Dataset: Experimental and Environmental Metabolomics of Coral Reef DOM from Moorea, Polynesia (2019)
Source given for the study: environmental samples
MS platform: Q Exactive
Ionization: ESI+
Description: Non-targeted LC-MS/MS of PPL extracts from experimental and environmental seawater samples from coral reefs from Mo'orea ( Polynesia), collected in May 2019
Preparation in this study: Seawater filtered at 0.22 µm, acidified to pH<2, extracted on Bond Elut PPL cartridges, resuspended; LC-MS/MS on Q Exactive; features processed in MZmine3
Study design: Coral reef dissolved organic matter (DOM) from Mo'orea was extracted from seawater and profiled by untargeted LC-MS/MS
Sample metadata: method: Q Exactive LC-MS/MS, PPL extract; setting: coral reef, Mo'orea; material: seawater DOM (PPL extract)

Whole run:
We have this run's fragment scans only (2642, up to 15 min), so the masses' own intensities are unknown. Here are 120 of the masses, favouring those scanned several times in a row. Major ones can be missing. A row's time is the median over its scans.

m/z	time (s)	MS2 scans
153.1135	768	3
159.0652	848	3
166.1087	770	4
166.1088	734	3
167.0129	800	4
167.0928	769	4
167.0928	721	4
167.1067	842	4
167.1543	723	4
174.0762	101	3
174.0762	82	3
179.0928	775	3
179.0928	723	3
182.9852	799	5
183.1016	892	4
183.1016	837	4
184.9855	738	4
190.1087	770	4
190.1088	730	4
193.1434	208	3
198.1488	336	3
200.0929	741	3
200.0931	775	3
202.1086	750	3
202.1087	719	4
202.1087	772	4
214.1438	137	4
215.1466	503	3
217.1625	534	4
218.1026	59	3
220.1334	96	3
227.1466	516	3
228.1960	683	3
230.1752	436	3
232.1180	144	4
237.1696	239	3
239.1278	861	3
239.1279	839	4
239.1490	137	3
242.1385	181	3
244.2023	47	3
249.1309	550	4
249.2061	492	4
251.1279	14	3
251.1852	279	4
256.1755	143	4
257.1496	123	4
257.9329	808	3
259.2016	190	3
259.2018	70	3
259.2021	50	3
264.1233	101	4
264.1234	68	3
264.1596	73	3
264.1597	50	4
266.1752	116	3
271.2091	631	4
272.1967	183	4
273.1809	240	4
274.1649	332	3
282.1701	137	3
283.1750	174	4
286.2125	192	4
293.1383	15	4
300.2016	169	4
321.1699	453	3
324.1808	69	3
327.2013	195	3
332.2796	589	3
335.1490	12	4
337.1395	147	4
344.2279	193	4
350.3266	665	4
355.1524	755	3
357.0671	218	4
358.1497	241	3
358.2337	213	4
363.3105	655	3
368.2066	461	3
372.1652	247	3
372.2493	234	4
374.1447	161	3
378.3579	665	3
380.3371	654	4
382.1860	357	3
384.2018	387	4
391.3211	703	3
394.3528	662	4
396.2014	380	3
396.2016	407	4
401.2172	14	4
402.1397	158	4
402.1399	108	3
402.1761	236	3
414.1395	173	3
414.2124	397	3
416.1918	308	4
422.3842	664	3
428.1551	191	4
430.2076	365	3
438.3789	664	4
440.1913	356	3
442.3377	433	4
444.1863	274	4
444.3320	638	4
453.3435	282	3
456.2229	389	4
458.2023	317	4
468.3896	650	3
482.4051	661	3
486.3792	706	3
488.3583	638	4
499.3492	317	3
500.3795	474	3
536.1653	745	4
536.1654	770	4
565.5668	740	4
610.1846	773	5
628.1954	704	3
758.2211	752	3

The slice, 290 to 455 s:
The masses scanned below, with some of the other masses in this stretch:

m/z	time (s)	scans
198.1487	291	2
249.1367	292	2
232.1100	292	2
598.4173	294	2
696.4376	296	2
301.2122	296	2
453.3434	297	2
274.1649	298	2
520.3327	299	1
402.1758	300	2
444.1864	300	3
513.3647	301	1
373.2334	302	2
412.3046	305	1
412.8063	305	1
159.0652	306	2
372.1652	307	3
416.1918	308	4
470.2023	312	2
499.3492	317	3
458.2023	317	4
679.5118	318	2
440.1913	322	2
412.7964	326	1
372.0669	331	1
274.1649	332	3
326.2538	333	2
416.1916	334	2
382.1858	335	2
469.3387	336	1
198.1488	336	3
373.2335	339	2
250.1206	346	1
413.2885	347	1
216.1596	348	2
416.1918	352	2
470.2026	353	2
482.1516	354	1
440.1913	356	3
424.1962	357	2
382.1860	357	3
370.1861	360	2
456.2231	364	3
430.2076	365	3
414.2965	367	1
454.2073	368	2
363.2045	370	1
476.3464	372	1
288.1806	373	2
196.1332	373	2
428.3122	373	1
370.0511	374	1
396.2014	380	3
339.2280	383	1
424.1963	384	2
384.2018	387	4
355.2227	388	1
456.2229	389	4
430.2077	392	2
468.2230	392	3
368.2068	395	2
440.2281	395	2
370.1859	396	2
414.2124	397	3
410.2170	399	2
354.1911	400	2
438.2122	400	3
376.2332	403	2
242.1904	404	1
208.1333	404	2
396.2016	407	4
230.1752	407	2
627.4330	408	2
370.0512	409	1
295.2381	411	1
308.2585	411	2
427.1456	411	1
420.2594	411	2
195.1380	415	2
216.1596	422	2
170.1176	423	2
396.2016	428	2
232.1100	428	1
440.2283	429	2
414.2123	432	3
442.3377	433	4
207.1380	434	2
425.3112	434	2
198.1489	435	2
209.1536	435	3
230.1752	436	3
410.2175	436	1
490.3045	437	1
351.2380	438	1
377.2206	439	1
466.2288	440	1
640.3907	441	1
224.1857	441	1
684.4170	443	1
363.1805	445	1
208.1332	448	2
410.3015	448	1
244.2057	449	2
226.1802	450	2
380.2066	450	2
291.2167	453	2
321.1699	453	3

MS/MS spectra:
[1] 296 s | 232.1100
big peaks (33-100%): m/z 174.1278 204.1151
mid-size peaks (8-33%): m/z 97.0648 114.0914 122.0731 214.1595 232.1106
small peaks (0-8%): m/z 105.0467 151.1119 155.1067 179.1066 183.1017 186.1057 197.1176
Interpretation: C11H19ClNO2+; most likely C11H20ClNO3 as [M+H-H2O]+. No structure assigned. This scan alone may not settle the call. (p = 0.83).
Chance of each structure: O=C(O)CCCCC(=O)NCCCCCCl as [M+H-H2O]+ (in silico) 0.13; 1-(5-chloropentyl)azepane-2,7-dione, O=C1CCCCC(=O)N1CCCCCCl as [M+H]+ 0.09; none of these 0.78
Assigned peaks: m/z 232.1106 C11H19ClNO2+ precursor; m/z 204.1151 C10H19ClNO+ loss of CO; m/z 155.1067 C9H15O2+ loss of C2H4ClN; m/z 151.1119 C10H15O+ loss of CH4ClNO; m/z 122.0731 C5H13ClN+; m/z 114.0914 C6H12NO+; m/z 105.0467 C5H10Cl+; m/z 97.0648 C6H9O+

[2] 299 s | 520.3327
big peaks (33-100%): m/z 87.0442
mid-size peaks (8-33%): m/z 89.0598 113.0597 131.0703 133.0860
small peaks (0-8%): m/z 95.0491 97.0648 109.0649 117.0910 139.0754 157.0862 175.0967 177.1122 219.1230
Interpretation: [M+NH4]+ of C22H46O12; best candidate, uncertain: undecaethylene glycol, OCCOCCOCCOCCOCCOCCOCCOCCOCCOCCOCCO. (p = 0.70). Likely class: Organooxygen compounds.
Chance of each structure for C22H46O12 [M+NH4]+: undecaethylene glycol, OCCOCCOCCOCCOCCOCCOCCOCCOCCOCCOCCO 0.70; none of these 0.30
Assigned peaks: m/z 177.1122 C8H17O4+; m/z 175.0967 C8H15O4+; m/z 157.0862 C8H13O3+; m/z 133.0860 C6H13O3+; m/z 131.0703 C6H11O3+; m/z 113.0597 C6H9O2+; m/z 95.0491 C6H7O+; m/z 89.0598 C4H9O2+; m/z 87.0442 C4H7O2+

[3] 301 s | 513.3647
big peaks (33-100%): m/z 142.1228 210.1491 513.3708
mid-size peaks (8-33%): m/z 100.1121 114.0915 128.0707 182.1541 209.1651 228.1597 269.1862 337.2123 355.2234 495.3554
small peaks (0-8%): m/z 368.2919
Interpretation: Mass differences fit H2O to 495.3554. Ranked ion formulas (unconfirmed): C26H49N4O6+ 0.80. If right, neutral C26H48N4O6, [M+H]+. Under C26H49N4O6+: fragments: 495.3554 C26H47N4O5+, 368.2919 C20H38N3O3+, 355.2234 C18H31N2O5+, 337.2123 C18H29N2O4+, 269.1862 C14H25N2O3+, 228.1597 C12H22NO3+, 210.1491 C12H20NO2+, 209.1651 C12H21N2O+, 182.1541 C11H20NO+, 142.1228 C8H16NO+, 128.0707 C6H10NO2+, 114.0915 C6H12NO+, 100.1121 C6H14N+.

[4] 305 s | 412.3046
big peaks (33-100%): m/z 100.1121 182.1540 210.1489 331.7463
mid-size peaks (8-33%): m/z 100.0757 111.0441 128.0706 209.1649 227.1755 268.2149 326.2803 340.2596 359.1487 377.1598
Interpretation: Low-mass fragments fit 128.0706 C6H10NO2+, 111.0441 C6H7O2+, 100.1121 C6H14N+, 100.0757 C5H10NO+.

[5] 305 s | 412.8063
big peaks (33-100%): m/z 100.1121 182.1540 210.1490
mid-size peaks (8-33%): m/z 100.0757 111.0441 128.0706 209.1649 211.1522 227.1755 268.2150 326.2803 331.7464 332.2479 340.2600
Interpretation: Low-mass fragments fit 128.0706 C6H10NO2+, 111.0441 C6H7O2+, 100.1121 C6H14N+, 100.0757 C5H10NO+.

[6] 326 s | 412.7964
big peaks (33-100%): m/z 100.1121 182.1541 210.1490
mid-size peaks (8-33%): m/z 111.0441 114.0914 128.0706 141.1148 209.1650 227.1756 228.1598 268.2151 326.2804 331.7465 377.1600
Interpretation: Low-mass fragments fit 128.0706 C6H10NO2+, 114.0914 C6H12NO+, 111.0441 C6H7O2+, 100.1121 C6H14N+.

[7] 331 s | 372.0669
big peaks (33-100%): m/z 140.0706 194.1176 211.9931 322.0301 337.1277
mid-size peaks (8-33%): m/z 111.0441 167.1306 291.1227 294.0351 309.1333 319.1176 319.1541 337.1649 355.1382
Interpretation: Low-mass fragments fit 140.0706 C7H10NO2+, 111.0441 C6H7O2+. Ranked ion formulas (unconfirmed): C15H19NO6PS+ 0.26; C16H19ClNO5S+ 0.23.

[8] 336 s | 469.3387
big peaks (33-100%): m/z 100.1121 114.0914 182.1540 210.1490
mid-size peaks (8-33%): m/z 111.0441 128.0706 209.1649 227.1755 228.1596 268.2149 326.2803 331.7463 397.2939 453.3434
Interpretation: C24H45N4O5+; most likely C24H44N4O5 as [M+H]+. No structure assigned. (p = 0.80).
Assigned peaks: m/z 326.2803 C18H36N3O2+; m/z 228.1596 C12H22NO3+; m/z 227.1755 C12H23N2O2+; m/z 210.1490 C12H20NO2+; m/z 209.1649 C12H21N2O+; m/z 182.1540 C11H20NO+; m/z 128.0706 C6H10NO2+; m/z 114.0914 C6H12NO+; m/z 111.0441 C6H7O2+; m/z 100.1121 C6H14N+

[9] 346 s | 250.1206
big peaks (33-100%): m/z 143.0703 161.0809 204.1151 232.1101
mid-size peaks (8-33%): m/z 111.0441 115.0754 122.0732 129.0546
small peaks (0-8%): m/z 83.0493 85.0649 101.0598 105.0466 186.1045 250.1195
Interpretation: C11H21ClNO3+; most likely C11H20ClNO3 as [M+H]+. No structure assigned. (p = 0.76). Likely class: Fatty Acyls.
Chance of each structure for C11H20ClNO3 [M+H]+: O=C(O)CCCCC(=O)NCCCCCCl (in silico) 0.21; none of these 0.79
Assigned peaks: m/z 250.1195 C11H21ClNO3+ precursor; m/z 232.1101 C11H19ClNO2+ loss of H2O; m/z 204.1151 C10H19ClNO+ loss of CH2O2; m/z 143.0703 C7H11O3+; m/z 129.0546 C6H9O3+; m/z 122.0732 C5H13ClN+; m/z 115.0754 C6H11O2+; m/z 111.0441 C6H7O2+; m/z 105.0466 C5H10Cl+; m/z 83.0493 C5H7O+

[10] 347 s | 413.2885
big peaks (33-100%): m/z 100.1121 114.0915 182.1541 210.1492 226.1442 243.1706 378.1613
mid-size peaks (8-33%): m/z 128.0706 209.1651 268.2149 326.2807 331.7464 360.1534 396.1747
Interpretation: Low-mass fragments fit 128.0706 C6H10NO2+, 114.0915 C6H12NO+, 100.1121 C6H14N+.

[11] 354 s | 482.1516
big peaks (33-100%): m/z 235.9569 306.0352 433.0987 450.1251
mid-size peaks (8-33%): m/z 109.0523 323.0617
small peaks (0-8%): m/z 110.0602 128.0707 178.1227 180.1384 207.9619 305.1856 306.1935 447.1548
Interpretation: Mass differences fit CH4O to 450.1251. Ranked ion formulas (unconfirmed): C22H29ClN3O5S+ 0.10.

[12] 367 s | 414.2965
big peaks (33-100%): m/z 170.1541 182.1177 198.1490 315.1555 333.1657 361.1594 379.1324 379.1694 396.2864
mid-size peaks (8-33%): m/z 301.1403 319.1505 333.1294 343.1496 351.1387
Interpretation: Composition C21H40N3O5+; not identified further. This scan alone may not settle the call. Some main peaks are unassigned, so the spectrum may be mixed.

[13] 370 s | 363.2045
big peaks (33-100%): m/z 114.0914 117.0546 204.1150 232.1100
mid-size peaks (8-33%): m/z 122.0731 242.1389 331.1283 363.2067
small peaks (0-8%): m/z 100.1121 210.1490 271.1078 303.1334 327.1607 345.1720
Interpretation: Low-mass fragments fit 117.0546 C5H9O3+, 114.0914 C6H12NO+.

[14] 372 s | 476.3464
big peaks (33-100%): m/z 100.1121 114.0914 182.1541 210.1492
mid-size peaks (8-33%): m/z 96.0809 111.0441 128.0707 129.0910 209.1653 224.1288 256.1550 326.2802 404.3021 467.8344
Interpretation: Low-mass fragments fit 129.0910 C7H13O2+, 128.0707 C6H10NO2+, 114.0914 C6H12NO+, 111.0441 C6H7O2+, 100.1121 C6H14N+, 96.0809 C6H10N+.

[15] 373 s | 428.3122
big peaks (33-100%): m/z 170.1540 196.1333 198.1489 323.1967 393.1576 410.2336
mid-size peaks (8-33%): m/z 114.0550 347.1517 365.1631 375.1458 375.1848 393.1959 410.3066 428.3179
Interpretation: C22H42N3O5+; most likely C22H41N3O5 as [M+H]+. No structure assigned. Some main peaks are unassigned, so the spectrum may be mixed.

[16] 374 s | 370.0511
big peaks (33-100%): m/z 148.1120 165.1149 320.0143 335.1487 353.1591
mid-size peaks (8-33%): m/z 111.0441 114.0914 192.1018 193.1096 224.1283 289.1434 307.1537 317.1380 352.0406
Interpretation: Mass differences fit H2O to 352.0406. Low-mass fragments fit 148.1120 C10H14N+, 114.0914 C6H12NO+, 111.0441 C6H7O2+.

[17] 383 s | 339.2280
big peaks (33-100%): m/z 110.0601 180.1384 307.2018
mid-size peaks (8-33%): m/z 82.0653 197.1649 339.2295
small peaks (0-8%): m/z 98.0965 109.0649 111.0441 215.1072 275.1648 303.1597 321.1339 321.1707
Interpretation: C18H31N2O4+; most likely C18H30N2O4 as [M+H]+. No structure assigned. (p = 0.85).
Assigned peaks: m/z 339.2295 C18H31N2O4+ precursor; m/z 307.2018 C17H27N2O3+ loss of CH4O; m/z 275.1648 C17H23O3+; m/z 197.1649 C11H21N2O+; m/z 180.1384 C11H18NO+; m/z 111.0441 C6H7O2+; m/z 110.0601 C6H8NO+; m/z 109.0649 C7H9O+; m/z 98.0965 C6H12N+; m/z 82.0653 C5H8N+

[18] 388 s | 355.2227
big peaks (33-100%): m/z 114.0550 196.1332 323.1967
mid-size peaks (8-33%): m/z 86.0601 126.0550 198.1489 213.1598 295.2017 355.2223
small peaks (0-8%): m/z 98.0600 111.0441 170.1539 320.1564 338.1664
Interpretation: Ion formula probably C18H31N2O5+. (p = 0.72).
Assigned peaks: m/z 355.2223 C18H31N2O5+ precursor; m/z 323.1967 C17H27N2O4+ loss of CH4O; m/z 295.2017 C16H27N2O3+ loss of C2H4O2; m/z 213.1598 C11H21N2O2+; m/z 198.1489 C11H20NO2+; m/z 196.1332 C11H18NO2+; m/z 170.1539 C10H20NO+; m/z 126.0550 C6H8NO2+; m/z 114.0550 C5H8NO2+; m/z 111.0441 C6H7O2+; m/z 98.0600 C5H8NO+; m/z 86.0601 C4H8NO+

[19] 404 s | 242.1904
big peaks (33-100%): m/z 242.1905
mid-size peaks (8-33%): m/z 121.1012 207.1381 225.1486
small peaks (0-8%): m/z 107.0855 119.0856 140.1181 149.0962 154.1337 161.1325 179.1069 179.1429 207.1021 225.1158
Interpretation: Low-mass fragments fit 161.1325 C12H17+, 121.1012 C9H13+, 119.0856 C9H11+, 107.0855 C8H11+.

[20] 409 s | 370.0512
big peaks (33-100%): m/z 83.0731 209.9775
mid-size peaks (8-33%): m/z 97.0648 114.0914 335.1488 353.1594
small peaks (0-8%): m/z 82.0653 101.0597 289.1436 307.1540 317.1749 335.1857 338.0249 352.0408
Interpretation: Likely metal adduct ion. (p = 0.50)

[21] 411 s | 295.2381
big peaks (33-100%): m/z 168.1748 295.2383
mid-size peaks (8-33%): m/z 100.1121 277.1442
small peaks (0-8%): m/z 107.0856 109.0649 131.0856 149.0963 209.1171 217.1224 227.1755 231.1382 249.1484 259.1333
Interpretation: Composition C17H31N2O2+; not identified further. This scan alone may not settle the call. (p = 0.96).
Assigned peaks: m/z 295.2383 C17H31N2O2+ precursor; m/z 227.1755 C12H23N2O2+ loss of C5H8; m/z 168.1748 C11H22N+; m/z 149.0963 C10H13O+; m/z 131.0856 C10H11+; m/z 109.0649 C7H9O+; m/z 107.0856 C8H11+; m/z 100.1121 C6H14N+

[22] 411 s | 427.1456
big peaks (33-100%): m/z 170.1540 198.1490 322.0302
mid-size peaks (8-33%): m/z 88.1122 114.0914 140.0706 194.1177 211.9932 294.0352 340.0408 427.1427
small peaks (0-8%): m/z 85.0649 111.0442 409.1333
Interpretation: Low-mass fragments fit 170.1540 C10H20NO+, 140.0706 C7H10NO2+, 114.0914 C6H12NO+, 111.0442 C6H7O2+, 88.1122 C5H14N+, 85.0649 C5H9O+. Ranked ion formulas (unconfirmed): C20H28ClN2O4S+ 0.08.

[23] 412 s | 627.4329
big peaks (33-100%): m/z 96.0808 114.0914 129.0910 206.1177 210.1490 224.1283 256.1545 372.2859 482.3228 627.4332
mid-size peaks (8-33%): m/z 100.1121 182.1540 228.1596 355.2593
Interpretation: C32H59N4O8+; most likely C32H58N4O8 as [M+H]+. No structure assigned. (p = 0.99). Likely class: Fatty Acyls.
Chance of each structure for C32H58N4O8 [M+H]+: COC(=O)CCCCCNC(=O)CCCCC(=O)NCCCCCCNC(=O)CCCCC(=O)NCCCCCC(=O)OC (in silico) 0.09; COC(=O)CCCCCNC(=O)CCCCCNC(=O)CCCCCNC(=O)CCCCCNC(=O)CCCCC(=O)OC 0.05; none of these 0.86
Assigned peaks: m/z 627.4332 C32H59N4O8+ precursor; m/z 482.3228 C25H44N3O6+; m/z 372.2859 C19H38N3O4+; m/z 355.2593 C19H35N2O4+; m/z 256.1545 C13H22NO4+; m/z 228.1596 C12H22NO3+; m/z 224.1283 C12H18NO3+; m/z 210.1490 C12H20NO2+; m/z 206.1177 C12H16NO2+; m/z 182.1540 C11H20NO+; m/z 129.0910 C7H13O2+; m/z 114.0914 C6H12NO+; m/z 100.1121 C6H14N+; m/z 96.0808 C6H10N+

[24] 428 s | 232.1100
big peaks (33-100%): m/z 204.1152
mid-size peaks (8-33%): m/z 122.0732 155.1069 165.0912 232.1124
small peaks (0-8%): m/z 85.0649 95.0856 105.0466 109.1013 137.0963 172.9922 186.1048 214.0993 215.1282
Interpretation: Ion formula probably C11H19ClNO2+. (p = 0.79).
Assigned peaks: m/z 232.1124 C11H19ClNO2+ precursor; m/z 204.1152 C10H19ClNO+ loss of CO; m/z 186.1048 C10H17ClN+ loss of CH2O2; m/z 155.1069 C9H15O2+ loss of C2H4ClN; m/z 137.0963 C9H13O+ loss of C2H6ClNO; m/z 122.0732 C5H13ClN+; m/z 109.1013 C8H13+; m/z 105.0466 C5H10Cl+; m/z 95.0856 C7H11+; m/z 85.0649 C5H9O+

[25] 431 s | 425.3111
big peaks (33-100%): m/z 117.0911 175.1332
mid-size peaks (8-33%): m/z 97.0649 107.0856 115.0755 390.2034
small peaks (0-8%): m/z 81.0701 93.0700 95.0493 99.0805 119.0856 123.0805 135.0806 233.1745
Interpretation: [M+H]+ of C21H44O8; probably PPG (7), CC(O)COC(C)COC(C)COC(C)COC(C)COC(C)COC(C)CO or a near isomer. (p = 0.80).
Chance of each structure for C21H44O8 [M+H]+: PPG (7), CC(O)COC(C)COC(C)COC(C)COC(C)COC(C)COC(C)CO 0.29; CC(O)COCC(C)OCC(C)OCC(C)OCC(C)OCC(C)OCC(C)O 0.05; OCCCOCCCOCCCOCCCOCCCOCCCOCCCO 0.04; none of these 0.62
Assigned peaks: m/z 233.1745 C12H25O4+; m/z 175.1332 C9H19O3+; m/z 135.0806 C9H11O+; m/z 123.0805 C8H11O+; m/z 119.0856 C9H11+; m/z 117.0911 C6H13O2+; m/z 115.0755 C6H11O2+; m/z 107.0856 C8H11+; m/z 99.0805 C6H11O+; m/z 97.0649 C6H9O+; m/z 95.0493 C6H7O+; m/z 93.0700 C7H9+; m/z 81.0701 C6H9+

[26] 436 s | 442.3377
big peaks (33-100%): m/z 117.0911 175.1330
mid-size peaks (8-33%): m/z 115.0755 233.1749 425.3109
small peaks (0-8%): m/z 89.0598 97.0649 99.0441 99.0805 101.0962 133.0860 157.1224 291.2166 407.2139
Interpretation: Elutes with scan 25, and the two masses fit one molecule, C21H44O8, as [M+H]+ there and [M+NH4]+ here. Likely PPG (7), CC(O)COC(C)COC(C)COC(C)COC(C)COC(C)COC(C)CO (C21H44O8, [M+NH4]+). (p = 0.76). Likely class: Organooxygen compounds.
Chance of each structure for C21H44O8 [M+NH4]+: PPG (7), CC(O)COC(C)COC(C)COC(C)COC(C)COC(C)COC(C)CO 0.76; CC(O)COCC(C)OCC(C)OCC(C)OCC(C)OCC(C)OCC(C)O 0.04; none of these 0.20
Assigned peaks: m/z 425.3109 C21H45O8+ loss of NH3; m/z 233.1749 C12H25O4+; m/z 175.1330 C9H19O3+; m/z 117.0911 C6H13O2+; m/z 115.0755 C6H11O2+; m/z 101.0962 C6H13O+; m/z 99.0805 C6H11O+; m/z 99.0441 C5H7O2+

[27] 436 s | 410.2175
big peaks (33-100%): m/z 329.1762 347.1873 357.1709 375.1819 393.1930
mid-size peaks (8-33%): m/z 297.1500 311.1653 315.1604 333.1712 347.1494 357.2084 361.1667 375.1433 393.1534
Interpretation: C21H32NO7+; most likely C21H28O7 as [M+NH4]+. No structure assigned.

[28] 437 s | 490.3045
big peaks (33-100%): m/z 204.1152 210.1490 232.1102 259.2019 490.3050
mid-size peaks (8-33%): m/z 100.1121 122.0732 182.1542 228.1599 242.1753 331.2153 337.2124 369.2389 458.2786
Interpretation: Mass differences fit CH4O to 458.2786. Low-mass fragments fit 100.1121 C6H14N+. Ranked ion formulas (unconfirmed): C24H45ClN3O5+ 0.11.

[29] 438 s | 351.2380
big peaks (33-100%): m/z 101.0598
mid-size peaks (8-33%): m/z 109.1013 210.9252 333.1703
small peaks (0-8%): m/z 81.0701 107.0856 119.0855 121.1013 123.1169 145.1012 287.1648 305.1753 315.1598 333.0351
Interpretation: Ion formula probably C17H35O7+. Another ion of the same compound would help confirm this. (p = 0.66).
Assigned peaks: m/z 145.1012 C11H13+; m/z 123.1169 C9H15+; m/z 121.1013 C9H13+; m/z 119.0855 C9H11+; m/z 109.1013 C8H13+; m/z 107.0856 C8H11+; m/z 101.0598 C5H9O2+; m/z 81.0701 C6H9+

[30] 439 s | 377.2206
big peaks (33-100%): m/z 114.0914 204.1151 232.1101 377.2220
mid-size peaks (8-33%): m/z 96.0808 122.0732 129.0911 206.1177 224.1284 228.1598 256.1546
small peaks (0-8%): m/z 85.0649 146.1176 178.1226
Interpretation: Low-mass fragments fit 146.1176 C7H16NO2+, 129.0911 C7H13O2+, 114.0914 C6H12NO+, 96.0808 C6H10N+.

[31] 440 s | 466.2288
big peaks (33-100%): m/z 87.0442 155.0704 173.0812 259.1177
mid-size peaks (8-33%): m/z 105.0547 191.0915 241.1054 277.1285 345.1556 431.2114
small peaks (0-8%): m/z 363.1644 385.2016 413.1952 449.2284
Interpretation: Likely CC(O)CC(=O)OC(C)CC(=O)OC(C)CC(=O)OC(C)CC(=O)OC(C)CC(=O)O (C20H32O11, [M+NH4]+). (p = 0.71). Likely class: Carboxylic acids and derivatives.
Chance of each structure for C20H32O11 [M+NH4]+: CC(O)CC(=O)OC(C)CC(=O)OC(C)CC(=O)OC(C)CC(=O)OC(C)CC(=O)O 0.71; none of these 0.29
Assigned peaks: m/z 363.1644 C16H27O9+; m/z 345.1556 C16H25O8+; m/z 277.1285 C12H21O7+; m/z 259.1177 C12H19O6+; m/z 191.0915 C8H15O5+; m/z 173.0812 C8H13O4+; m/z 155.0704 C8H11O3+; m/z 105.0547 C4H9O3+; m/z 87.0442 C4H7O2+

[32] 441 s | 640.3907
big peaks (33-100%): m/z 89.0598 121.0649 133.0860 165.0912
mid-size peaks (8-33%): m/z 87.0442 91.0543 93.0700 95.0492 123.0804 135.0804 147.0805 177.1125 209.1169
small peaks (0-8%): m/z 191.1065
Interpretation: Likely OCCOCCOCCOCCOCCOCCOCCOCCOCCOCCOCCOCCOc1ccccc1 (C30H54O13, [M+NH4]+). (p = 0.72). Likely class: Phenol ethers.
Chance of each structure for C30H54O13 [M+NH4]+: OCCOCCOCCOCCOCCOCCOCCOCCOCCOCCOCCOCCOc1ccccc1 0.72; none of these 0.28
Assigned peaks: m/z 209.1169 C12H17O3+ (*CCOCCOCCOc1ccccc1); m/z 191.1065 C12H15O2+; m/z 177.1125 C8H17O4+ (*CCOCCOCCOCCO); m/z 165.0912 C10H13O2+ (*CCOCCOc1ccccc1); m/z 147.0805 C10H11O+; m/z 135.0804 C9H11O+; m/z 133.0860 C6H13O3+ (*CCOCCOCCO); m/z 123.0804 C8H11O+ (*CCOc1ccccc1); m/z 121.0649 C8H9O+ (*CCOc1ccccc1); m/z 95.0492 C6H7O+ (*Oc1ccccc1); m/z 93.0700 C7H9+; m/z 91.0543 C7H7+; m/z 89.0598 C4H9O2+ (*CCOCCO); m/z 87.0442 C4H7O2+

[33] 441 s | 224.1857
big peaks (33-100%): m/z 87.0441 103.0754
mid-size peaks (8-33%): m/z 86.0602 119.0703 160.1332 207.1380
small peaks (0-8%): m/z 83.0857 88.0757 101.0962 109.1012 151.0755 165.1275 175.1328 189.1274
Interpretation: C10H26NO4+; most likely C10H22O4 as [M+NH4]+. No structure assigned. (p = 0.70).
Chance of each structure for C10H22O4 [M+NH4]+: 1-[2-(2,2-dimethoxyethoxy)ethoxy]butane, CCCCOCCOCC(OC)OC 0.19; none of these 0.81
Assigned peaks: m/z 160.1332 C8H18NO2+; m/z 119.0703 C5H11O3+; m/z 103.0754 C5H11O2+; m/z 101.0962 C6H13O+; m/z 87.0441 C4H7O2+

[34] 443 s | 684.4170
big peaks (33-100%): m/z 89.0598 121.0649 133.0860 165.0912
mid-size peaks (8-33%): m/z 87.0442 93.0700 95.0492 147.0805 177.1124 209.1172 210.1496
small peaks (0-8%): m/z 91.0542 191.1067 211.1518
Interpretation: [M+NH4]+ of C32H58O14; best candidate, uncertain: OCCOCCOCCOCCOCCOCCOCCOCCOCCOCCOCCOCCOCCOc1ccccc1. (p = 0.59).
Chance of each structure for C32H58O14 [M+NH4]+: OCCOCCOCCOCCOCCOCCOCCOCCOCCOCCOCCOCCOCCOc1ccccc1 0.59; none of these 0.41
Assigned peaks: m/z 210.1496 C12H20NO2+; m/z 209.1172 C12H17O3+; m/z 191.1067 C12H15O2+; m/z 177.1124 C8H17O4+; m/z 165.0912 C10H13O2+; m/z 147.0805 C10H11O+; m/z 133.0860 C6H13O3+; m/z 121.0649 C8H9O+; m/z 95.0492 C6H7O+; m/z 93.0700 C7H9+; m/z 91.0542 C7H7+; m/z 89.0598 C4H9O2+; m/z 87.0442 C4H7O2+

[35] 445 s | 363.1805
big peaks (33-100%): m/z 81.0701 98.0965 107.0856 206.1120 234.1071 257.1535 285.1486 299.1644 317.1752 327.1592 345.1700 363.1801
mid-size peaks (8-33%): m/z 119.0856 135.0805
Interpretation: C20H27O6+; most likely C20H26O6 as [M+H]+. No structure assigned. (p = 0.86).
Assigned peaks: m/z 363.1801 C20H27O6+ precursor; m/z 345.1700 C20H25O5+ loss of H2O; m/z 327.1592 C20H23O4+ loss of 2 H2O; m/z 317.1752 C19H25O4+ loss of CH2O2; m/z 299.1644 C19H23O3+ loss of CH2O2 + H2O; m/z 285.1486 C18H21O3+ loss of C2H6O3; m/z 257.1535 C17H21O2+; m/z 135.0805 C9H11O+; m/z 119.0856 C9H11+; m/z 107.0856 C8H11+; m/z 81.0701 C6H9+

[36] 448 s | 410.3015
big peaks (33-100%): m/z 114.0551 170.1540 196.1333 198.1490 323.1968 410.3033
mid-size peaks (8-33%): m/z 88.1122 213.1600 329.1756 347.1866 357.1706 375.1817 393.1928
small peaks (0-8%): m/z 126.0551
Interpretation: C22H40N3O4+; most likely C22H39N3O4 as [M+H]+. No structure assigned. (p = 0.85).
Assigned peaks: m/z 410.3033 C22H40N3O4+ precursor; m/z 323.1968 C17H27N2O4+ loss of C5H13N; m/z 213.1600 C11H21N2O2+; m/z 198.1490 C11H20NO2+; m/z 196.1333 C11H18NO2+; m/z 170.1540 C10H20NO+; m/z 126.0551 C6H8NO2+; m/z 114.0551 C5H8NO2+; m/z 88.1122 C5H14N+

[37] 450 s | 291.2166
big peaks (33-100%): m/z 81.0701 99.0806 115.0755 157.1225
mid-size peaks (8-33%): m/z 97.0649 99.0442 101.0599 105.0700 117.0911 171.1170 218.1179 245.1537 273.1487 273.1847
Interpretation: C15H31O5+; most likely C15H30O5 as [M+H]+. No structure assigned. (p = 0.85).
Assigned peaks: m/z 157.1225 C9H17O2+; m/z 117.0911 C6H13O2+; m/z 115.0755 C6H11O2+; m/z 105.0700 C8H9+; m/z 101.0599 C5H9O2+; m/z 99.0806 C6H11O+; m/z 99.0442 C5H7O2+; m/z 97.0649 C6H9O+; m/z 81.0701 C6H9+

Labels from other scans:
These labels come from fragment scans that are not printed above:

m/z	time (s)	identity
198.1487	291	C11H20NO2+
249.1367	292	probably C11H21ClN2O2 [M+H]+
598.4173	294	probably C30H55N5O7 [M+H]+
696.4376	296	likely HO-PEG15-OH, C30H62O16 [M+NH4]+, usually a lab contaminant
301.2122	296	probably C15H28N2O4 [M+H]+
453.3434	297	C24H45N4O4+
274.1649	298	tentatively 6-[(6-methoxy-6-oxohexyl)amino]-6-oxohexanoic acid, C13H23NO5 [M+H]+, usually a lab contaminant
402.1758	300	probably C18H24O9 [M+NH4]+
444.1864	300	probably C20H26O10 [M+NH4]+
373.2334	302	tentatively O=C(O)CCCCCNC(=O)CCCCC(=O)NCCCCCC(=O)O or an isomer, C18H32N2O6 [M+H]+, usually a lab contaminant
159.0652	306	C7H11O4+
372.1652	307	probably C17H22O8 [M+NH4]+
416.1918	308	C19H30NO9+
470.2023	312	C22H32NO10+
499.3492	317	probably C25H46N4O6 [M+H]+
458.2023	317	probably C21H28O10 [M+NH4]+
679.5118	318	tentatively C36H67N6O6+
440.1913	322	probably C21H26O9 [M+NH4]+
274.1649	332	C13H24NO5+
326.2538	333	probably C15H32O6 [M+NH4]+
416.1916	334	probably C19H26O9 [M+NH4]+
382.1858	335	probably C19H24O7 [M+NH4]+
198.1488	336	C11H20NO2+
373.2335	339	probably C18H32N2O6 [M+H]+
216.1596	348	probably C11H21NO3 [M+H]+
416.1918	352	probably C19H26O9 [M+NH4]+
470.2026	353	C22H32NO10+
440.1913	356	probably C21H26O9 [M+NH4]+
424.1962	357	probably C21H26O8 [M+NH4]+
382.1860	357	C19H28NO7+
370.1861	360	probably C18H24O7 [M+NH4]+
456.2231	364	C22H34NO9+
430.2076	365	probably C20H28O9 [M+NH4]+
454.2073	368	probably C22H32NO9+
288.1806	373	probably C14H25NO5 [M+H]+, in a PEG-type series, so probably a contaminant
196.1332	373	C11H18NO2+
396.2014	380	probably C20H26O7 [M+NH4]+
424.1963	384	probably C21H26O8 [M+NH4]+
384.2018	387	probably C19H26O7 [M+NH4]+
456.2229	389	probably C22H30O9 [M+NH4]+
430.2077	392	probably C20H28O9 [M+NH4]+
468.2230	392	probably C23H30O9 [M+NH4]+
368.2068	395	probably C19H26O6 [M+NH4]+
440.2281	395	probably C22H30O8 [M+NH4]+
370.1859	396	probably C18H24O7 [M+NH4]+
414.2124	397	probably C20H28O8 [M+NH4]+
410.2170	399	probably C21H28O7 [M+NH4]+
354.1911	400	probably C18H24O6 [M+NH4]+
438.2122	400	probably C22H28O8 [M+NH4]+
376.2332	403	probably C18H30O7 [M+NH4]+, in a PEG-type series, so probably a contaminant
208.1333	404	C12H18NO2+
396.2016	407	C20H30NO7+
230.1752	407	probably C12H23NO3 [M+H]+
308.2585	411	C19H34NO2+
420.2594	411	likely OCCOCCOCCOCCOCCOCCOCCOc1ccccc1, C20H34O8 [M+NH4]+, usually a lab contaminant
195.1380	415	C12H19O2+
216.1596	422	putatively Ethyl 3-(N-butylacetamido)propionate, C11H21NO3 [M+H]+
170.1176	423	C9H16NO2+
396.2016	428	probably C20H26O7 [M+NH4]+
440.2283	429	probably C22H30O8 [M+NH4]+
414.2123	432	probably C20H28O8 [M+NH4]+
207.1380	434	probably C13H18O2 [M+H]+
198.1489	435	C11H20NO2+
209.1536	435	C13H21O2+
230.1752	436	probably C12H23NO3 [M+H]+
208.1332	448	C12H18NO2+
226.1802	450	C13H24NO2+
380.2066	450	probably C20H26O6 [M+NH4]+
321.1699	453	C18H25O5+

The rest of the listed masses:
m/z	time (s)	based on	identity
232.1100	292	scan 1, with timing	probably [M+H-NH3]+ of the molecule that gives 249.1367 (C11H21ClN2O2)
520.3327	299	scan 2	tentatively undecaethylene glycol, C22H46O12 [M+NH4]+, usually a lab contaminant
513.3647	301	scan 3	unlabelled
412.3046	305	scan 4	unlabelled
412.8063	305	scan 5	unlabelled
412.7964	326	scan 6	unlabelled
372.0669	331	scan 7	unlabelled
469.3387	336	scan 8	probably C24H44N4O5 [M+H]+
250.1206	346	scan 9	probably C11H20ClNO3 [M+H]+
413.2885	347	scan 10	unlabelled
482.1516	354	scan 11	unlabelled
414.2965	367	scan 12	probably C21H40N3O5+ (the spectrum may be mixed)
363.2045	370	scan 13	unlabelled
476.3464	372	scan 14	unlabelled
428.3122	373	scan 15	probably C22H41N3O5 [M+H]+ (the spectrum may be mixed)
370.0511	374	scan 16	unlabelled
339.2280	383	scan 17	probably C18H30N2O4 [M+H]+
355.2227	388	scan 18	tentatively C18H31N2O5+
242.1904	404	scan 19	unlabelled
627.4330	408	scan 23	probably C32H58N4O8 [M+H]+
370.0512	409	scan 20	probably a metal adduct ion
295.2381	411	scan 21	probably C17H31N2O2+
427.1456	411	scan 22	unlabelled
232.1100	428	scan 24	tentatively C11H19ClNO2+
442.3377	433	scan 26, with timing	probably [M+NH4]+ of the molecule that gives 425.3112 (likely PPG (7) or an isomer), usually a lab contaminant
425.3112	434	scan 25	likely PPG (7) or an isomer, C21H44O8 [M+H]+, usually a lab contaminant
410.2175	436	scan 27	probably C21H28O7 [M+NH4]+
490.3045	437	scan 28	unlabelled
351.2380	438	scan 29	tentatively C17H35O7+
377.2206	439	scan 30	unlabelled
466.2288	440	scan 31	likely CC(O)CC(=O)OC(C)CC(=O)OC(C)CC(=O)OC(C)CC(=O)OC(C)CC(=O)O, C20H32O11 [M+NH4]+
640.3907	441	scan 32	likely OCCOCCOCCOCCOCCOCCOCCOCCOCCOCCOCCOCCOc1ccccc1, C30H54O13 [M+NH4]+, usually a lab contaminant
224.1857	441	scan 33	probably C10H22O4 [M+NH4]+
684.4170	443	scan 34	tentatively OCCOCCOCCOCCOCCOCCOCCOCCOCCOCCOCCOCCOCCOc1ccccc1, C32H58O14 [M+NH4]+, usually a lab contaminant
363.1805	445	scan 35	probably C20H26O6 [M+H]+
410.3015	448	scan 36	probably C22H39N3O4 [M+H]+
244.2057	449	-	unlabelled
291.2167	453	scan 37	probably C15H30O5 [M+H]+

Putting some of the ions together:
- At 292 s, 2 masses probably come from one molecule, C11H21ClN2O2: 249.1367 [M+H]+ and 232.1100 [M+H-NH3]+.
- At 434 s, 2 masses probably come from one molecule, likely PPG (7) or an isomer (C21H44O8), usually a lab contaminant: 425.3112 [M+H]+ and 442.3377 [M+NH4]+.